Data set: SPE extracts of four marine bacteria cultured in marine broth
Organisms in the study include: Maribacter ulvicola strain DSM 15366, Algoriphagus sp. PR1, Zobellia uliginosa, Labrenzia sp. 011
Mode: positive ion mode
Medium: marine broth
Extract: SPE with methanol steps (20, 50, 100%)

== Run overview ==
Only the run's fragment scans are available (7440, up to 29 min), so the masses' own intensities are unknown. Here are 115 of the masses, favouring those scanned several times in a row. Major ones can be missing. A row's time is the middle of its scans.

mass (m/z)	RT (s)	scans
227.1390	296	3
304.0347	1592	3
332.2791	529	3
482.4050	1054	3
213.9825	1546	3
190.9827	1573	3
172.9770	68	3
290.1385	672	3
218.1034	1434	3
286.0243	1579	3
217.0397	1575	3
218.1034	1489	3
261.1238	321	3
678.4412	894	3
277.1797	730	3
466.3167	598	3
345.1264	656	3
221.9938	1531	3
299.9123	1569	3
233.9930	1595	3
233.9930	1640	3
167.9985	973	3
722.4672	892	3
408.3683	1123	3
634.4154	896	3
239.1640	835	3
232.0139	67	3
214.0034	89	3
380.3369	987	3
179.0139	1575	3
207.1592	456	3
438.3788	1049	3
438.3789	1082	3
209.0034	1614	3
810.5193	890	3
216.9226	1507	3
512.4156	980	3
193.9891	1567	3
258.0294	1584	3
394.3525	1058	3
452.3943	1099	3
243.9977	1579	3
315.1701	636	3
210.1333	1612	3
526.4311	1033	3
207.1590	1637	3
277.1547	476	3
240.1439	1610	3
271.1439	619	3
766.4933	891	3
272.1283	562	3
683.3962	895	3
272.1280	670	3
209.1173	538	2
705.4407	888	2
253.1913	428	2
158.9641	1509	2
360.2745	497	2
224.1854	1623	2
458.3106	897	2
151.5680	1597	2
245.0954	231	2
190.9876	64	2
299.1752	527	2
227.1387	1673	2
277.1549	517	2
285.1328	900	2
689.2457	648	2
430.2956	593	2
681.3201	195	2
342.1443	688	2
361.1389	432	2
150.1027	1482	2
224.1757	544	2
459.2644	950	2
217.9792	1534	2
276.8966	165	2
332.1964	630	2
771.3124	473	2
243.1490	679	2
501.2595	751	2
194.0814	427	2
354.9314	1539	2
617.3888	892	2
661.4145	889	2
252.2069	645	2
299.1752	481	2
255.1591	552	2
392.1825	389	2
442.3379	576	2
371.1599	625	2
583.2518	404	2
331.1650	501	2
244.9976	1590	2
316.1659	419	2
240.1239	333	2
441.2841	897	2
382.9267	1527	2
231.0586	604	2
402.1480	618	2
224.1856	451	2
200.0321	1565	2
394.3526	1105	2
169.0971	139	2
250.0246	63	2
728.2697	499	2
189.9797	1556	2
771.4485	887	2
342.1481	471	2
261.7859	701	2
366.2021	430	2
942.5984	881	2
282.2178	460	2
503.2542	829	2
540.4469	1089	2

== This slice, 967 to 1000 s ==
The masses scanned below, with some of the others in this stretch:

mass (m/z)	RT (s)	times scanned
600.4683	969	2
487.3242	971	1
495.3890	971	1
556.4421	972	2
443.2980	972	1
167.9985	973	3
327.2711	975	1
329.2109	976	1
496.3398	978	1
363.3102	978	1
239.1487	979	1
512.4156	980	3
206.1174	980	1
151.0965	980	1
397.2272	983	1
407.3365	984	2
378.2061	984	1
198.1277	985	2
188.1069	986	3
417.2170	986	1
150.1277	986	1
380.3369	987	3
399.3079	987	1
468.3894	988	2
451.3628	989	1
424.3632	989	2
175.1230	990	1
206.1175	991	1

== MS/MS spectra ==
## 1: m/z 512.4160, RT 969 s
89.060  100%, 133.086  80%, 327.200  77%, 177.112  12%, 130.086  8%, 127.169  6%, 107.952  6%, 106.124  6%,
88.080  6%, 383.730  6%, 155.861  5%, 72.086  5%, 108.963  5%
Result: Ion C26H58NO8+, likely [M+NH4]+ of C26H54O8; structure open.

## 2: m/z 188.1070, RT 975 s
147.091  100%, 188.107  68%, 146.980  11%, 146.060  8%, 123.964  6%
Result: Composition C12H14NO+; not identified further. This ion alone may not settle the call. Some main peaks are unassigned, so the spectrum may be mixed.

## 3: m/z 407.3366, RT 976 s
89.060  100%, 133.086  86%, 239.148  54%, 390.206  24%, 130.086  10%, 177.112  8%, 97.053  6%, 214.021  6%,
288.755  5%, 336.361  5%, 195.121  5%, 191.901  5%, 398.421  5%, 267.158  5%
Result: Tentatively Laureth-5, CCCCCCCCCCCCOCCOCCOCCOCCOCCO or a related isomer (C22H46O6, [M+H]+).

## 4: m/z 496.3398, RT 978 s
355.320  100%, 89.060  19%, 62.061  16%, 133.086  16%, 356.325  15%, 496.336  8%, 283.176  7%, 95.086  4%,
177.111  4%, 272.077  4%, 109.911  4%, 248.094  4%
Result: Level 3: LPE 19:0 | C24H50NO7P | [M+H]+. Branching and the place of the chain on the backbone are not determined.

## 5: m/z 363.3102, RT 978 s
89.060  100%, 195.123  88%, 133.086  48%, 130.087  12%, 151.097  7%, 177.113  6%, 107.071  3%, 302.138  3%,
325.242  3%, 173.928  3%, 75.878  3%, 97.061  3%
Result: Tentatively 3,6,9,12-Tetraoxatetracosan-1-ol, CCCCCCCCCCCCOCCOCCOCCOCCO or a related isomer (C20H42O5, [M+H]+).

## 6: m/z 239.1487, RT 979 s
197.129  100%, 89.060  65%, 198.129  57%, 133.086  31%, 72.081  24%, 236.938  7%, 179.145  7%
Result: Best ion formula, uncertain: C10H23O6+. Some main peaks are unassigned, so the spectrum may be mixed.

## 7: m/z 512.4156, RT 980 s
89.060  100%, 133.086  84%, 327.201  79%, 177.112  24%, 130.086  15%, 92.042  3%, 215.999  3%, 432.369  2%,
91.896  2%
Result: Ion C26H58NO8+, likely [M+NH4]+ of C26H54O8; structure open.

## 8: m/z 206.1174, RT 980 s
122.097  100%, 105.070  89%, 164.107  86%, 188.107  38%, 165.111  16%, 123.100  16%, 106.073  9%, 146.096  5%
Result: Ion C12H16NO2+, likely [M+H]+ of C12H15NO2; structure open.

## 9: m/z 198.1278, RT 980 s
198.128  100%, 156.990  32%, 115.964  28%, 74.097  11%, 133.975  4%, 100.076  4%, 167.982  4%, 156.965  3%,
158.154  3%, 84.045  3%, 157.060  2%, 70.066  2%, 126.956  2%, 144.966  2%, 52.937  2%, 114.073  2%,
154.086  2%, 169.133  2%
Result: By mass alone: 74.097 C4H12N+, 70.066 C4H8N+. No confident formula. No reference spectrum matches.

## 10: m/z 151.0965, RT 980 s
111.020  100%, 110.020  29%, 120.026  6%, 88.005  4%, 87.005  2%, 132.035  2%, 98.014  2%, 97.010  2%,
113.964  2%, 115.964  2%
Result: Best ion formula, uncertain: C6H15O4+. Some main peaks are unassigned, so the spectrum may be mixed.

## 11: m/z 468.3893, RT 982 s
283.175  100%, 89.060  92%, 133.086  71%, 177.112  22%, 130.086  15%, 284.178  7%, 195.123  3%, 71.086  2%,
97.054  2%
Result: Ion C24H54NO7+, likely [M+NH4]+ of C24H50O7; structure open.
Structure candidates for C24H50O7 [M+NH4]+, most likely first:
  Hexaethylene glycol monododecyl ether, CCCCCCCCCCCCOCCOCCOCCOCCOCCOCCO, p=38%
  CCCCCCCCCCC(C)OCCOCCOCCOCCOCCOCCO (in silico), p=5%
  something else, p=57%

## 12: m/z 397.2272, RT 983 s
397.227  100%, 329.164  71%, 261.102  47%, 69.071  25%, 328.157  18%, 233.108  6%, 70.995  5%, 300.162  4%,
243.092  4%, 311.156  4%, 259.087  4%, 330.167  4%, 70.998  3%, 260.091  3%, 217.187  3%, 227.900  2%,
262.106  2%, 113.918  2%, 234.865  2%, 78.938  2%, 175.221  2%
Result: Composition C27H29N2O+; not identified further.

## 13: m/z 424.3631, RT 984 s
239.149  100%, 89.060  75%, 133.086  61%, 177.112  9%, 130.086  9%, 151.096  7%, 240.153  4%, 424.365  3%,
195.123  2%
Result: [M+NH4]+ of C22H46O6; probably Laureth-5, CCCCCCCCCCCCOCCOCCOCCOCCOCCO or a near isomer. Likely class: Organooxygen compounds.
Structure candidates for C22H46O6 [M+NH4]+, most likely first:
  Laureth-5, CCCCCCCCCCCCOCCOCCOCCOCCOCCO, p=49%
  CCCCCCCCCCC(C)OCCOCCOCCOCCOCCO, p=17%
  CCCCCCCCCC(CC)OCCOCCOCCOCCOCCO, p=9%
  CCCCCCCC(CCCC)OCCOCCOCCOCCOCCO, p=4%
  something else, p=21%

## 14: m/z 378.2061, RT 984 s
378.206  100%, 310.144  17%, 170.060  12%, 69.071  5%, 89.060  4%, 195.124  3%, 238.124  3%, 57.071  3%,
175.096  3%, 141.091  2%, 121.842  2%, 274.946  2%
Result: Neutral losses: C5H8 to 310.144. Best ion formula, uncertain: C24H28NO3+.

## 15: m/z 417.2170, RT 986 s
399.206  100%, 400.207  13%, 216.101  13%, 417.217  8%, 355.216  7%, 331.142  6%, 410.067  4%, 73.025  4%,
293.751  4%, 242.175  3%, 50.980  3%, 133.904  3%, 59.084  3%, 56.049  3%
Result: Neutral losses: H2O to 399.206. Best ion formula, uncertain: C26H29N2O3+.

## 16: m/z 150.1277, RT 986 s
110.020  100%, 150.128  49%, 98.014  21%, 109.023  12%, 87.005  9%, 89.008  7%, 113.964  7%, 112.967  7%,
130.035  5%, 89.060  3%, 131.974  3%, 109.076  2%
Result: Best ion formula, uncertain: C10H16N+. The call may need more than this one scan. Some main peaks are unassigned, so the spectrum may be mixed.

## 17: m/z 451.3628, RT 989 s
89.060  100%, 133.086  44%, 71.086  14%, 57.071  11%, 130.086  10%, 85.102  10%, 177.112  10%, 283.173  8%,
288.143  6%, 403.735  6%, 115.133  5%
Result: Comes out with scan 11, and the two masses fit one molecule, C24H50O7, as [M+NH4]+ there and [M+H]+ here. Tentatively Hexaethylene glycol monododecyl ether, CCCCCCCCCCCCOCCOCCOCCOCCOCCOCCO or a related isomer (C24H50O7, [M+H]+).

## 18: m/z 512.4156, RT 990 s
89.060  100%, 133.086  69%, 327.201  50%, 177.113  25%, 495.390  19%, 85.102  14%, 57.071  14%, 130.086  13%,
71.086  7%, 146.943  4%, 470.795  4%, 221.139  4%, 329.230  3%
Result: Composition C26H58NO8+; not identified further.

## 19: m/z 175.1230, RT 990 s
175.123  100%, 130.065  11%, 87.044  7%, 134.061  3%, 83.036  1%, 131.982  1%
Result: Neutral losses: C2H7N to 130.065. Composition C11H15N2+; not identified further.

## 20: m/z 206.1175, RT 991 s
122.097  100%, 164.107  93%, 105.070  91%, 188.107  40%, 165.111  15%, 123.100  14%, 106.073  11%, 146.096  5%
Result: Ion C12H16NO2+, likely [M+H]+ of C12H15NO2; structure open.

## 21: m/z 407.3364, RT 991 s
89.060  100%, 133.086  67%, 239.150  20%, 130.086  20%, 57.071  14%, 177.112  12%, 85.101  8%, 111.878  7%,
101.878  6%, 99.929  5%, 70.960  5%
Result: Composition C22H47O6+; not identified further. Likely class: Organooxygen compounds.

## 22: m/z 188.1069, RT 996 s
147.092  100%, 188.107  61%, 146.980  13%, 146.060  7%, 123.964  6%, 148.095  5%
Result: Best ion formula, uncertain: C12H14NO+. The call may need more than this one scan. Some main peaks are unassigned, so the spectrum may be mixed.

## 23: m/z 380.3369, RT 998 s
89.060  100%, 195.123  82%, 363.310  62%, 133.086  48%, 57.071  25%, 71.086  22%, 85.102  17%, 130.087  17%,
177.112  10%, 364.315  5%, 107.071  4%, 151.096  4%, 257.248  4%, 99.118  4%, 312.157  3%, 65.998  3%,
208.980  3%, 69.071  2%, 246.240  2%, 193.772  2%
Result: Neutral losses: NH3 to 363.310. [M+NH4]+ of C20H42O5; probably 3,6,9,12-Tetraoxatetracosan-1-ol, CCCCCCCCCCCCOCCOCCOCCOCCO or a near isomer.

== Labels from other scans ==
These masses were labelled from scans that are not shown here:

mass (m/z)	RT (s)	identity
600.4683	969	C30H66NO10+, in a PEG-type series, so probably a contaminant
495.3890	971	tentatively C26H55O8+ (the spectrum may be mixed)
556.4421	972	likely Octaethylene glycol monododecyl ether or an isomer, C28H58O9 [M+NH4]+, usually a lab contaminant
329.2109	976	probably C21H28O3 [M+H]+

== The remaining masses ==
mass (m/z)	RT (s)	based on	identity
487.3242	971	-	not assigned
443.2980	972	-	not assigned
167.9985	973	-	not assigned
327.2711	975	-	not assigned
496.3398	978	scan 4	LPE 19:0, C24H50NO7P [M+H]+
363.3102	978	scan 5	tentatively 3,6,9,12-Tetraoxatetracosan-1-ol or an isomer, C20H42O5 [M+H]+, usually a lab contaminant
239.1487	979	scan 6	tentatively C10H23O6+ (the spectrum may be mixed)
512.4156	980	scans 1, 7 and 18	probably C26H54O8 [M+NH4]+, in a PEG-type series, so probably a contaminant
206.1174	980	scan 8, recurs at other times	probably C12H15NO2 [M+H]+ (perhaps background, or a peak's tail)
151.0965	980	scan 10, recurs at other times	tentatively C6H15O4+ (the spectrum may be mixed) (perhaps background, or a peak's tail)
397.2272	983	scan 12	C27H29N2O+
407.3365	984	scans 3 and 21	tentatively Laureth-5 or an isomer, C22H46O6 [M+H]+, usually a lab contaminant
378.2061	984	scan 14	tentatively C24H28NO3+
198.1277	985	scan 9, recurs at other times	not assigned (perhaps background, or a peak's tail)
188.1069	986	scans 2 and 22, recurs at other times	probably C12H14NO+ (the spectrum may be mixed) (perhaps background, or a peak's tail)
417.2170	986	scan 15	tentatively C26H29N2O3+
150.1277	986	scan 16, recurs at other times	tentatively C10H16N+ (the spectrum may be mixed) (perhaps background, or a peak's tail)
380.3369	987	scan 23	likely 3,6,9,12-Tetraoxatetracosan-1-ol or an isomer, C20H42O5 [M+NH4]+, usually a lab contaminant
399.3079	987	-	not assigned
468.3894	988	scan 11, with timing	probably [M+NH4]+ of the molecule that gives 451.3628 (tentatively Hexaethylene glycol monododecyl ether or an isomer), usually a lab contaminant
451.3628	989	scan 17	tentatively Hexaethylene glycol monododecyl ether or an isomer, C24H50O7 [M+H]+, usually a lab contaminant
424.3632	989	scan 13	likely Laureth-5 or an isomer, C22H46O6 [M+NH4]+, usually a lab contaminant
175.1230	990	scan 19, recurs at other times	probably C11H15N2+ (perhaps background, or a peak's tail)
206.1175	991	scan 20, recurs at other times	probably C12H15NO2 [M+H]+ (perhaps background, or a peak's tail)

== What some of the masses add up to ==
- At 989 s, 2 masses probably come from one molecule, tentatively Hexaethylene glycol monododecyl ether or an isomer (C24H50O7), usually a lab contaminant: 451.3628 [M+H]+ and 468.3894 [M+NH4]+.